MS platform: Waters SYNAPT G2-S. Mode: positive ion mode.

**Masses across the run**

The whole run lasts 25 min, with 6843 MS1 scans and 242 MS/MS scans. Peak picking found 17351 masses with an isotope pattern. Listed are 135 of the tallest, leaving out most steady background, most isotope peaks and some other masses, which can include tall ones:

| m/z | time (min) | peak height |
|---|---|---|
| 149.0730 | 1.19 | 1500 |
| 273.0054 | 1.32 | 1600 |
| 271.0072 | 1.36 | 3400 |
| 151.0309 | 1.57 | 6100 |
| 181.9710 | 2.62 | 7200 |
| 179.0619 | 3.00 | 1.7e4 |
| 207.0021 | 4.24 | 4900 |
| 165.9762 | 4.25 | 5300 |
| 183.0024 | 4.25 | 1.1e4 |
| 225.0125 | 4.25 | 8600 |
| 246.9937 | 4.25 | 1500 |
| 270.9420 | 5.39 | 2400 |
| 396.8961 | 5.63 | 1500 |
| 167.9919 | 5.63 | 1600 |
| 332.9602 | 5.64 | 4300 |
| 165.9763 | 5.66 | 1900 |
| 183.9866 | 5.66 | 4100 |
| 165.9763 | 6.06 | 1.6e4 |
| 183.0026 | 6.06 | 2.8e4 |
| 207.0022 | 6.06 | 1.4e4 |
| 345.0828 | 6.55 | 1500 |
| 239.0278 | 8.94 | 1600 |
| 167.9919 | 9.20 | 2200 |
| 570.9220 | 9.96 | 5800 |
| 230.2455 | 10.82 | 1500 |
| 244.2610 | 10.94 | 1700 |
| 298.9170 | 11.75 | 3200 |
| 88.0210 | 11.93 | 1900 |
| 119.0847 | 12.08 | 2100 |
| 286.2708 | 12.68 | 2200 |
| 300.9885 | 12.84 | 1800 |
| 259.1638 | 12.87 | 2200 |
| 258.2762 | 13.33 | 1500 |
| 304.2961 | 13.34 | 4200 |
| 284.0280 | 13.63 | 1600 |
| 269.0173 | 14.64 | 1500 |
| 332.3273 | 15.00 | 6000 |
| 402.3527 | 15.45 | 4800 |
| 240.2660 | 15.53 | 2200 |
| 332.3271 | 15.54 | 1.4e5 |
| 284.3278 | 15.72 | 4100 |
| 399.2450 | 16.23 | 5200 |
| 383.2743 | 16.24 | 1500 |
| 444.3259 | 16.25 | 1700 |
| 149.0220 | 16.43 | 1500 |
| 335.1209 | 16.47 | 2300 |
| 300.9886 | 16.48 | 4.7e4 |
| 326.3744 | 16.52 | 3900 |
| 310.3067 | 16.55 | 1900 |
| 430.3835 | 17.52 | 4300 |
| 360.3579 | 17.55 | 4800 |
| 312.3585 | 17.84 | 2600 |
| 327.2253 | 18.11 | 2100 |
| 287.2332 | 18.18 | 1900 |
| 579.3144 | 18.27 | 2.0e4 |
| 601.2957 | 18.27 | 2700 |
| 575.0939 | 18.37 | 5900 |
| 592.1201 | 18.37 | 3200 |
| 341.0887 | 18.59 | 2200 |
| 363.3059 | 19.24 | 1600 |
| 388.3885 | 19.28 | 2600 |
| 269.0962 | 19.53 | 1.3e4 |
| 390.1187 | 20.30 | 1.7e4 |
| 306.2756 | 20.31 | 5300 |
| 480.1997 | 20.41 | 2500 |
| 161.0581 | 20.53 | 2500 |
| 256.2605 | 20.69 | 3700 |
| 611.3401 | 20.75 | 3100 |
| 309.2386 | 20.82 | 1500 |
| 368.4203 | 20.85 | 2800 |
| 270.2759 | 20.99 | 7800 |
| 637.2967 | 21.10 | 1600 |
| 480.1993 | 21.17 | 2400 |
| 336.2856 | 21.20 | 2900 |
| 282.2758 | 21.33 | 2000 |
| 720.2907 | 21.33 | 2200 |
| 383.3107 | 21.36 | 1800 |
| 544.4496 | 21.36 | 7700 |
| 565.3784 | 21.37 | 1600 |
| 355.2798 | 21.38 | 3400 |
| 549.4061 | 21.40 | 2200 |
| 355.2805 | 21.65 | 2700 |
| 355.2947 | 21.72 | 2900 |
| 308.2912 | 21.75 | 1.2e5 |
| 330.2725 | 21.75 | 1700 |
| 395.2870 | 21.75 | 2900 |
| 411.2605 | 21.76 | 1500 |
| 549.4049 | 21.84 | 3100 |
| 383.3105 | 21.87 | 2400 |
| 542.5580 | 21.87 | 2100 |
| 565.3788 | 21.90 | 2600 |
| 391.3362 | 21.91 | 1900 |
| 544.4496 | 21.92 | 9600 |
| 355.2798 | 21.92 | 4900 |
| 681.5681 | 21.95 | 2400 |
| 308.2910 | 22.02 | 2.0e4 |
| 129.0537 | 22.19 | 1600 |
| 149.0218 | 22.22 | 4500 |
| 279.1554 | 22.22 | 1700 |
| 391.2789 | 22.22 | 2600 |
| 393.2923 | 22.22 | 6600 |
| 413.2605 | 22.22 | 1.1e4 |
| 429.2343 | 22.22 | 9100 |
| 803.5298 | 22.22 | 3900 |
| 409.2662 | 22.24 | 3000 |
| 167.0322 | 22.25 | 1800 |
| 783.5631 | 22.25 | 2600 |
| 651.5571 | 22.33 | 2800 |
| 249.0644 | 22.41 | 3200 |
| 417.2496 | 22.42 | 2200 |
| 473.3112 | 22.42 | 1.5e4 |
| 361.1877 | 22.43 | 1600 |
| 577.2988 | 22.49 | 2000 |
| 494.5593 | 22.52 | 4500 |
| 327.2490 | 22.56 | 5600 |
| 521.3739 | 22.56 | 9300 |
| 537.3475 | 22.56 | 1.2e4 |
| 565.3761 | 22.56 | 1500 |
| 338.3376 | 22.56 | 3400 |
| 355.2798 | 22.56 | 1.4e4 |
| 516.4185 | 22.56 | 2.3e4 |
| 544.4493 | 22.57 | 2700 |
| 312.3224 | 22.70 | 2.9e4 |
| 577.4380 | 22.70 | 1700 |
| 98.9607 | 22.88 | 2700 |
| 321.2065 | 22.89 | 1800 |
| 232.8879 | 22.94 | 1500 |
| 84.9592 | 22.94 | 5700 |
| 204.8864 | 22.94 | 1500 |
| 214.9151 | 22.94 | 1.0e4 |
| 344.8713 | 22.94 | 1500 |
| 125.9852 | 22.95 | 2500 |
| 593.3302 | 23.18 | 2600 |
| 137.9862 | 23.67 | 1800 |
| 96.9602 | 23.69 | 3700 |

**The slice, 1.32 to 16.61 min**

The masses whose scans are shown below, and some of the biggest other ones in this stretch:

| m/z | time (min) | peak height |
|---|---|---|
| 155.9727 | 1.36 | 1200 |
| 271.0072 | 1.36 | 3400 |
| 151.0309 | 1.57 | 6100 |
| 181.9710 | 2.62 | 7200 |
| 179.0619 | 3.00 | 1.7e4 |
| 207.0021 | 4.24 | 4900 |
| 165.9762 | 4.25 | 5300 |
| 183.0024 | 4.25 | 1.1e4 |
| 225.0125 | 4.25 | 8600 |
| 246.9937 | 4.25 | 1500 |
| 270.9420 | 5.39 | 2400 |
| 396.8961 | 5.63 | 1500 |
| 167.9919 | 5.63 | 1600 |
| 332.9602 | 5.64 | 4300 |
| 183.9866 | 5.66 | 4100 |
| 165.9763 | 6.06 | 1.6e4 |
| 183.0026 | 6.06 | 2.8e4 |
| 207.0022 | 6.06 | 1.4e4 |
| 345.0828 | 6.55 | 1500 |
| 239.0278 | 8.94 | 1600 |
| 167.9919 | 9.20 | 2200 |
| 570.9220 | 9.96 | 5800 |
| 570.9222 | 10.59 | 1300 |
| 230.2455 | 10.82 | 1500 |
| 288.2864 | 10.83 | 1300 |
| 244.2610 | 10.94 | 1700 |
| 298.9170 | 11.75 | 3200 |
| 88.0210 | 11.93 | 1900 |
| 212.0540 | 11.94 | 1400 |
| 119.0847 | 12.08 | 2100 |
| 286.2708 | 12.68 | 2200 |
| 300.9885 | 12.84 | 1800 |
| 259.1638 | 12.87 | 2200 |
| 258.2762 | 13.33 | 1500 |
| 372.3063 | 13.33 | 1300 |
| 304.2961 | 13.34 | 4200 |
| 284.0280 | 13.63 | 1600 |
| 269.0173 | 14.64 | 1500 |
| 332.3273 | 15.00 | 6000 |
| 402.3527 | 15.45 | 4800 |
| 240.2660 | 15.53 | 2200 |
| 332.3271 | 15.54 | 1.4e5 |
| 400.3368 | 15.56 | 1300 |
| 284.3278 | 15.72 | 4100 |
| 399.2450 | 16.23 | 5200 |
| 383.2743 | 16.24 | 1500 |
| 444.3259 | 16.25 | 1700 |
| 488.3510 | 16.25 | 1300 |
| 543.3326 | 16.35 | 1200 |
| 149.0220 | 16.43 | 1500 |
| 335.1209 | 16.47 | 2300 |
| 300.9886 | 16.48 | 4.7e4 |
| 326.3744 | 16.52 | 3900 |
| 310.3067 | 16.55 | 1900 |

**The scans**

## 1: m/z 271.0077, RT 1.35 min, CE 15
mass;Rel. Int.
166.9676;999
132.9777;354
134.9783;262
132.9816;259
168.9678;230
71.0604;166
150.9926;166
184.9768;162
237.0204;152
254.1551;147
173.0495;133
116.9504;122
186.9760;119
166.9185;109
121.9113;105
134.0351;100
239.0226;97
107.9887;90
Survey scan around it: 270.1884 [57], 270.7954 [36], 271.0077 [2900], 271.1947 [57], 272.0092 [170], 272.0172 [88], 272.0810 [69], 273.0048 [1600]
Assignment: Precursor loses H2S to 237.0204. Formula: undetermined. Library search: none.

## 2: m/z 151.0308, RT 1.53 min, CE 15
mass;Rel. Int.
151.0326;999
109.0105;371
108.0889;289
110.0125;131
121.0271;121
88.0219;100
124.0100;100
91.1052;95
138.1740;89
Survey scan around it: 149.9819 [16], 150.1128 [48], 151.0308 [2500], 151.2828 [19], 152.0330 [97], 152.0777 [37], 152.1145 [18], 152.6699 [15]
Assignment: [M+H]+ of C7H6N2S; best candidate, uncertain: 2-Aminobenzothiazole, Nc1nc2ccccc2s1.

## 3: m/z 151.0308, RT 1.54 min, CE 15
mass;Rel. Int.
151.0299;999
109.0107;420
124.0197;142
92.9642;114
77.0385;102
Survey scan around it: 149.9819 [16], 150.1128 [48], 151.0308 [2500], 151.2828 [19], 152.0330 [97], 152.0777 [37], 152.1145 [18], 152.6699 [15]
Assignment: Precursor loses HCN to 124.0197. Assigned ions: 124.0197 C6H6NS+, 109.0107 C6H5S+. Likely 2-Aminobenzothiazole, Nc1nc2ccccc2s1 (C7H6N2S, [M+H]+). Estimated probability 0.72.
Chance of each structure for C7H6N2S [M+H]+: 0.72 2-Aminobenzothiazole, Nc1nc2ccccc2s1 | 0.28 something else

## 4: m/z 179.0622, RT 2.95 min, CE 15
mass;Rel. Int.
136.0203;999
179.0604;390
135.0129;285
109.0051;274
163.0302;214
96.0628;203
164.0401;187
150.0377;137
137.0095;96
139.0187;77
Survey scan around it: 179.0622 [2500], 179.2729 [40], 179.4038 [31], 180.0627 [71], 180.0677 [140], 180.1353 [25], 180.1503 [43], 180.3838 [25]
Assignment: Assigned product ions: 163.0302 C8H7N2S+, 150.0377 C8H8NS+, 136.0203 C7H6NS+. Likely formula C9H10N2S ([M+H]+, ion C9H11N2S+). Estimated probability 0.80.
Chance of each structure: 0.18 N,N-dimethyl-1,3-benzothiazol-2-amine, CN(C)c1nc2ccccc2s1 as [M+H]+ | 0.05 N,N-dimethyl-1,3-benzothiazol-1-ium-1-amine, CN(C)[s+]1cnc2ccccc21 as [M]+ | 0.77 something else

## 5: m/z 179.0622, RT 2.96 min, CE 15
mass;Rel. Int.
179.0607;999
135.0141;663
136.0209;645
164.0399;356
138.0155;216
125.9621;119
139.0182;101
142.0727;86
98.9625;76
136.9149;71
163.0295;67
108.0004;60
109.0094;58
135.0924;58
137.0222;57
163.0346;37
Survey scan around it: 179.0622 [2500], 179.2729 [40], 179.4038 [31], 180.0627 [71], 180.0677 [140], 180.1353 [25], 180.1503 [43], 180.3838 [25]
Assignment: Likely formula C9H10N2S ([M+H]+, ion C9H11N2S+). This scan alone may not settle the call. Estimated probability 0.79.
Chance of each structure: 0.17 N,N-dimethyl-1,3-benzothiazol-2-amine, CN(C)c1nc2ccccc2s1 as [M+H]+ | 0.05 N,N-dimethyl-1,3-benzothiazol-1-ium-1-amine, CN(C)[s+]1cnc2ccccc21 as [M]+ | 0.78 something else

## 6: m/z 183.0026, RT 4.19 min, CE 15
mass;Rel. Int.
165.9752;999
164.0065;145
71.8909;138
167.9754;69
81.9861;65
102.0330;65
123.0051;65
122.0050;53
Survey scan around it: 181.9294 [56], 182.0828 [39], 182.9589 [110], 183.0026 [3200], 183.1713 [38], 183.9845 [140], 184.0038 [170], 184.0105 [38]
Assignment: Precursor loses NH3 to 165.9752. Candidate ion formulas, none certain: C7H4FN2OS+, score 0.30; C4H5F2N2O2S+, score 0.15. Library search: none.

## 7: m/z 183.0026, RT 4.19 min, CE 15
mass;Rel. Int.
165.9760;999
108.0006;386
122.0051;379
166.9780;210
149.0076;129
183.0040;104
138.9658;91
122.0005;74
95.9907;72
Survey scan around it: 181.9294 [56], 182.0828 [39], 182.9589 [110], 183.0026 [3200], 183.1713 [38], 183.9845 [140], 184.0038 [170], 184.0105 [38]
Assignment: Precursor loses NH3 to 165.9760. Candidate ion formulas, none certain: C7H7N2S2+, score 0.59; C7H4FN2OS+, score 0.27; C4H5F2N2O2S+, score 0.12. The first would be C7H6N2S2 as [M+H]+. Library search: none.

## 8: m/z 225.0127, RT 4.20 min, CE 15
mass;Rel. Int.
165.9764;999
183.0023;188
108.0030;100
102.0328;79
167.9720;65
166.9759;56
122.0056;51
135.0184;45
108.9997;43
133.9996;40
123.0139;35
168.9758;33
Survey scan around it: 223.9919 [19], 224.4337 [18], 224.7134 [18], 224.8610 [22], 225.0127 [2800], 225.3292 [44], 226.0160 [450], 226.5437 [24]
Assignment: Precursor loses C2H2O to 183.0023. Candidate ion formulas, none certain: C8H5N2O6+, score 0.34. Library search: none.

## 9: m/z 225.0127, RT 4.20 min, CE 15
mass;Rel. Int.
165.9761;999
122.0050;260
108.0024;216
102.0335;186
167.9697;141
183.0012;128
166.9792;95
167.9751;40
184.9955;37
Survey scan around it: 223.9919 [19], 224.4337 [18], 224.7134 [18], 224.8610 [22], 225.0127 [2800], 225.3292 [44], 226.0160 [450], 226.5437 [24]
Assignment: Precursor loses C2H2O to 183.0012. Candidate ion formulas, none certain: C8H5N2O6+, score 0.33. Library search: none.

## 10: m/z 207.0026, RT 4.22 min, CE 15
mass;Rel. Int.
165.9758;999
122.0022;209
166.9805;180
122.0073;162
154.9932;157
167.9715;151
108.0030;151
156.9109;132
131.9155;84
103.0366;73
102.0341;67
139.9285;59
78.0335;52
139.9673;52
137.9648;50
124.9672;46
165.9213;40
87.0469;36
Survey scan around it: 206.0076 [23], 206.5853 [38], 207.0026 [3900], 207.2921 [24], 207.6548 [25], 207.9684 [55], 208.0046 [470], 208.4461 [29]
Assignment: Reads as metal adduct ion. Estimated probability 0.50.

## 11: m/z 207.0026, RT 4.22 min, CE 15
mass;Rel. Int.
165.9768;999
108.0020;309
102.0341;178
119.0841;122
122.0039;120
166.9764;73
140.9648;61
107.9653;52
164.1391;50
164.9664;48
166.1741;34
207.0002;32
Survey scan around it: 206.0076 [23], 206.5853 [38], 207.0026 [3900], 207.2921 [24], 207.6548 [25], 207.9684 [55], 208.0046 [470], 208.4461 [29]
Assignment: Reads as metal adduct ion. Estimated probability 0.50.

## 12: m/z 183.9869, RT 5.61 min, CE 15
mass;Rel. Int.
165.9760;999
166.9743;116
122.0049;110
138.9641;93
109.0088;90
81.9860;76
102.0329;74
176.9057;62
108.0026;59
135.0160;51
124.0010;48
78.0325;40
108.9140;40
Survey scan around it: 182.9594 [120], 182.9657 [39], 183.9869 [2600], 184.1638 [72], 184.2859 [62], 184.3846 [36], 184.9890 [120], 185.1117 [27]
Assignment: Precursor loses H2O to 165.9760. [M+H]+ of C7H5NOS2; best candidate, uncertain: 2-hydroxysulfanyl-1,3-benzothiazole, OSc1nc2ccccc2s1. Estimated probability 0.55.
Chance of each structure for C7H5NOS2 [M+H]+: 0.55 2-hydroxysulfanyl-1,3-benzothiazole, OSc1nc2ccccc2s1 | 0.45 something else

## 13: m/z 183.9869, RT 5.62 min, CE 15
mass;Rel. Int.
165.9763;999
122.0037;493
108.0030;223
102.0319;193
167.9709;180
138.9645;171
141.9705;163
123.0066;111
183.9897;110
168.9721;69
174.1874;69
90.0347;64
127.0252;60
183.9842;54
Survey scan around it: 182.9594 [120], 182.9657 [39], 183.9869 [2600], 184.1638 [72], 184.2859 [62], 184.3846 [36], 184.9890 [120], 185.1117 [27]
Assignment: Precursor loses H2O to 165.9763, CH3NO to 138.9645. [M+H]+ of C7H5NOS2; best candidate, uncertain: 2-hydroxysulfanyl-1,3-benzothiazole, OSc1nc2ccccc2s1. Estimated probability 0.57.
Chance of each structure for C7H5NOS2 [M+H]+: 0.57 2-hydroxysulfanyl-1,3-benzothiazole, OSc1nc2ccccc2s1 | 0.43 something else

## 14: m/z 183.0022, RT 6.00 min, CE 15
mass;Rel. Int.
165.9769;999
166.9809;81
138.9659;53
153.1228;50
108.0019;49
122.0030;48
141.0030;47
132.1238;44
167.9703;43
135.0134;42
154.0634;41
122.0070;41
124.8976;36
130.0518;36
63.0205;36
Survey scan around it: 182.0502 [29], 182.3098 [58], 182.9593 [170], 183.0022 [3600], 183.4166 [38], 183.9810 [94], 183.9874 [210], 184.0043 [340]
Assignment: Candidate ion formulas, none certain: C7H7N2S2+, score 0.54; C4H5F2N2O2S+, score 0.08. The first would be C7H6N2S2 as [M+H]+. Assuming C7H7N2S2+: peaks explained: 165.9769 C7H4NS2+, 122.0070 C6H4NS+. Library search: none.

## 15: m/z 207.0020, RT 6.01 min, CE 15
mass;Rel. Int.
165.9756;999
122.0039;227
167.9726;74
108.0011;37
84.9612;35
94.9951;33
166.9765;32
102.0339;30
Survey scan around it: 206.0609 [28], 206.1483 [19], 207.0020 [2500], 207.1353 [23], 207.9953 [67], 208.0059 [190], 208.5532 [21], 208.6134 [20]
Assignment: Reads as metal adduct ion. Estimated probability 0.50.

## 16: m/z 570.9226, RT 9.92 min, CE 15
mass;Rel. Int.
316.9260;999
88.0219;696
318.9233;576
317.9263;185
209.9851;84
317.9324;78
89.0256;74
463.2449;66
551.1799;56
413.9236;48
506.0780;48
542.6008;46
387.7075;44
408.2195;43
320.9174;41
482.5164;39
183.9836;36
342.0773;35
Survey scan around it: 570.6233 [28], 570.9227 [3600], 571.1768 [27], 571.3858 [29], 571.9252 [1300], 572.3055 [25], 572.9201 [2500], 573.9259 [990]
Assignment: Reads as inorganic or metal-containing ion. This scan alone may not settle the call. Estimated probability 0.78.

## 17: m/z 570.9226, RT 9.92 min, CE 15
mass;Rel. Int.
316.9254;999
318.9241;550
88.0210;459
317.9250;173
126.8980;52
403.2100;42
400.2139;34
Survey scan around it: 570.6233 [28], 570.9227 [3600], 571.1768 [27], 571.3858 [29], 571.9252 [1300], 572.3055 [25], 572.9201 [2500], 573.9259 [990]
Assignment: Reads as inorganic or metal-containing ion. Estimated probability 0.80.

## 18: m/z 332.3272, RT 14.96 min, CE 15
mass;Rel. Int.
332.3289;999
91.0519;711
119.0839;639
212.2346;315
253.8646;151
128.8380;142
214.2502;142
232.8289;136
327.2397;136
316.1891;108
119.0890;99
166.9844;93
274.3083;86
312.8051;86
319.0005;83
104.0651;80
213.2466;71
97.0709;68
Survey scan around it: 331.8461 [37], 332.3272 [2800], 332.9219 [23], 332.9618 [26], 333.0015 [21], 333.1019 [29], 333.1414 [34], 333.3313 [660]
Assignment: Candidate ion formulas, none certain: C23H42N+, score 0.32. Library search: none.

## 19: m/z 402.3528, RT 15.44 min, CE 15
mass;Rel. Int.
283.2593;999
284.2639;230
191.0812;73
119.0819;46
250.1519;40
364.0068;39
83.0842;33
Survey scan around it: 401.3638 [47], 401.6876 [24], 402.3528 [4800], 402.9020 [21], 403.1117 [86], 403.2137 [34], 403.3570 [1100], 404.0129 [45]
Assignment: Tentatively 2-hexadecanoyloxyethyl-bis(2-hydroxyethyl)-methylazanium, CCCCCCCCCCCCCCCC(=O)OCC[N+](C)(CCO)CCO or a related isomer (C23H48NO4, [M]+). This scan alone may not settle the call. Estimated probability 0.64.

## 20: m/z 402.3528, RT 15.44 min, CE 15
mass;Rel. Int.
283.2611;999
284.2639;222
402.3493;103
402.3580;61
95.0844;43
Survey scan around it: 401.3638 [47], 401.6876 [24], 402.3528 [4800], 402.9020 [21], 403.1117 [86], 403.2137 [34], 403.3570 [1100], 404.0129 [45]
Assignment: Fragment formulas: 283.2611 C18H35O2+, 95.0844 C7H11+. Tentatively 2-hexadecanoyloxyethyl-bis(2-hydroxyethyl)-methylazanium, CCCCCCCCCCCCCCCC(=O)OCC[N+](C)(CCO)CCO or a related isomer (C23H48NO4, [M]+). Estimated probability 0.69.

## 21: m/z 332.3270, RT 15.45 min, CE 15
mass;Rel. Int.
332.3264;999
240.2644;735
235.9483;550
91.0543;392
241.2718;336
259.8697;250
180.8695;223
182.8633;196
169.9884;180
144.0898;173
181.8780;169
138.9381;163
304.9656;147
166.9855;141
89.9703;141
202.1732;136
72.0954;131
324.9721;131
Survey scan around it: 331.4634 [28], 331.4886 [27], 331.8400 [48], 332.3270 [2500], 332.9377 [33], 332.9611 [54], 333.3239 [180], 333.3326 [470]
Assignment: Ion formula probably C23H42N+. This scan alone may not settle the call. Much of the strong signal is not assigned to this ion.

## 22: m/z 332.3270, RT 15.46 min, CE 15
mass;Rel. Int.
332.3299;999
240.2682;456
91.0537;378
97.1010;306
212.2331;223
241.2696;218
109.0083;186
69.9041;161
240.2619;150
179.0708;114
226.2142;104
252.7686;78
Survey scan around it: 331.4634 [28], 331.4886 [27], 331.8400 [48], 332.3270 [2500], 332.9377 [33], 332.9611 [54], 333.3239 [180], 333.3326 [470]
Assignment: Ion formula probably C23H42N+. This scan alone may not settle the call.

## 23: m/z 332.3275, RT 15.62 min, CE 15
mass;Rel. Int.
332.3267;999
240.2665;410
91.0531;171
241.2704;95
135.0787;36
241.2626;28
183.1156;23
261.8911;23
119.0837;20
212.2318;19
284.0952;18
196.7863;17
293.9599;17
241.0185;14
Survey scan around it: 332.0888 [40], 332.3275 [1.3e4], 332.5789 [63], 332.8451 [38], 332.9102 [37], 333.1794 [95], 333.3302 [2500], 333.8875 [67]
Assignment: Tentatively Benzyl-dimethyl-tetradecylammonium, CCCCCCCCCCCCCC[N+](C)(C)Cc1ccccc1 or a related isomer (C23H42N, [M]+). This scan alone may not settle the call. Estimated probability 0.54.

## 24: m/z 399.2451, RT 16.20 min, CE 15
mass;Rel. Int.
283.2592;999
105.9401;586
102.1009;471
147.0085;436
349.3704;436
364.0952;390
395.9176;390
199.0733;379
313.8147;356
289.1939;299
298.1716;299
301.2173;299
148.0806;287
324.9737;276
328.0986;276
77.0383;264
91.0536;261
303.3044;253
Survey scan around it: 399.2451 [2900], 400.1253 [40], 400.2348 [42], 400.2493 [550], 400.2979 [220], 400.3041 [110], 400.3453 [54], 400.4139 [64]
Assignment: Formula: undetermined. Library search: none.

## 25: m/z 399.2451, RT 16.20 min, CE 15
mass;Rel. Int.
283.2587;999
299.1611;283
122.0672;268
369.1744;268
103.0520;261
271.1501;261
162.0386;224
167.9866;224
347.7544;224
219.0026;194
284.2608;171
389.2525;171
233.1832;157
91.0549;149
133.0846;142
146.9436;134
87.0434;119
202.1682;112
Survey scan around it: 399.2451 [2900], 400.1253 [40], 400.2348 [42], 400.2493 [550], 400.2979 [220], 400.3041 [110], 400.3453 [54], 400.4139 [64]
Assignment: Formula: undetermined. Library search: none.

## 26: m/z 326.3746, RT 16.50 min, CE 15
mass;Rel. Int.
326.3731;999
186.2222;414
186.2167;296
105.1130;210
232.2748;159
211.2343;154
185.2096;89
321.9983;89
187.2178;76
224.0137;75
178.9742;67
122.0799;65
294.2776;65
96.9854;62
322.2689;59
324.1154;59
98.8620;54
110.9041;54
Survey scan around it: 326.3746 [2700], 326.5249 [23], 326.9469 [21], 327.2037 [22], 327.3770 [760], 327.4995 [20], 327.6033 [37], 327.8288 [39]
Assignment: Ion formula probably C22H48N+. This spectrum alone may not be enough to confirm it.

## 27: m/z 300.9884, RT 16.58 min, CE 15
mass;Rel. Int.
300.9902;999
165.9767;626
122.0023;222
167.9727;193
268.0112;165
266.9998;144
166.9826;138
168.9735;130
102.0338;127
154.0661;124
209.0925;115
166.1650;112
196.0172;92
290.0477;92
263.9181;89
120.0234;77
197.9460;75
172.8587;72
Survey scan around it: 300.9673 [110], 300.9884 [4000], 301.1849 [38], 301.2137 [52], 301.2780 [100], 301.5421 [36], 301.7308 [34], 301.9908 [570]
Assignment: Precursor loses H2S to 266.9998. Candidate ion formulas, none certain: C10H6FN2O6S+, score 0.45. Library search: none.

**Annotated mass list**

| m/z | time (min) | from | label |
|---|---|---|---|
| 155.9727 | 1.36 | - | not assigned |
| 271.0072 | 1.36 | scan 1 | not assigned |
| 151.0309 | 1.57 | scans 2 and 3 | likely 2-Aminobenzothiazole, C7H6N2S [M+H]+ |
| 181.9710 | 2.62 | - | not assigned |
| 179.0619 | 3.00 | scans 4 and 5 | probably C9H10N2S [M+H]+ |
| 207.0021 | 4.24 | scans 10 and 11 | probably a metal adduct ion |
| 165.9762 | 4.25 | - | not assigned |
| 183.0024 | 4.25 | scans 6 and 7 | not assigned |
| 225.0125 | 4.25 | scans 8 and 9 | not assigned |
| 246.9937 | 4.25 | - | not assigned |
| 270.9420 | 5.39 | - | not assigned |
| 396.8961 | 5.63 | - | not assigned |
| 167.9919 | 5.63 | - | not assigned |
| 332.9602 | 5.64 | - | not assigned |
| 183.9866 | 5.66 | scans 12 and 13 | tentatively 2-hydroxysulfanyl-1,3-benzothiazole, C7H5NOS2 [M+H]+, usually a lab contaminant |
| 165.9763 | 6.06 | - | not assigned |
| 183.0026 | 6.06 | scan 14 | not assigned |
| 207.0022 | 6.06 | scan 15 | probably a metal adduct ion |
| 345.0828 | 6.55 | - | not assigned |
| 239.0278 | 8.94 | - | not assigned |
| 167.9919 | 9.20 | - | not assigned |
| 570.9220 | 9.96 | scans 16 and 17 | probably an inorganic or metal-containing ion |
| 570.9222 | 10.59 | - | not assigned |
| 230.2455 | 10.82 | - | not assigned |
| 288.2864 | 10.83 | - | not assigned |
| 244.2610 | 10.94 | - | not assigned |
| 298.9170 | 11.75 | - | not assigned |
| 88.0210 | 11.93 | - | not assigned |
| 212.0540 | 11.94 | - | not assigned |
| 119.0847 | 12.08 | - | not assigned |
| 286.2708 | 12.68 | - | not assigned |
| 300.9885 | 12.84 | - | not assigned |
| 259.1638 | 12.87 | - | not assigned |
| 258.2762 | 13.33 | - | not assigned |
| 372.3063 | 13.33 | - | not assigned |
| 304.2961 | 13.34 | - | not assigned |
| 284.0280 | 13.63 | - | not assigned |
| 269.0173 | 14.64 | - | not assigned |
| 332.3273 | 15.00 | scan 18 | not assigned |
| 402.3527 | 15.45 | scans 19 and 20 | tentatively 2-hexadecanoyloxyethyl-bis(2-hydroxyethyl)-methylazanium or an isomer, C23H48NO4 [M]+, usually a lab contaminant |
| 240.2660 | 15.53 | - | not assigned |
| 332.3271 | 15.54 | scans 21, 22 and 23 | tentatively Benzyl-dimethyl-tetradecylammonium or an isomer, C23H42N [M]+, usually a lab contaminant |
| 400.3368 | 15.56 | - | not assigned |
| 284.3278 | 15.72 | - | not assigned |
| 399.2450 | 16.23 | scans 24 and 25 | not assigned |
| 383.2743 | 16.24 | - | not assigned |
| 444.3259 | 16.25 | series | probably an ethoxylated polymer, in a series 44.026 Da apart in neutral mass |
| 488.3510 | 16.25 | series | probably an ethoxylated polymer, in a series 44.026 Da apart in neutral mass |
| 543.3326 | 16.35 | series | probably an ethoxylated polymer, in a series 44.026 Da apart in neutral mass |
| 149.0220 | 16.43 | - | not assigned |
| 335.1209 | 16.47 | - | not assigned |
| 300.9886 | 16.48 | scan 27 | not assigned |
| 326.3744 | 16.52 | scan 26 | tentatively C22H48N+ |
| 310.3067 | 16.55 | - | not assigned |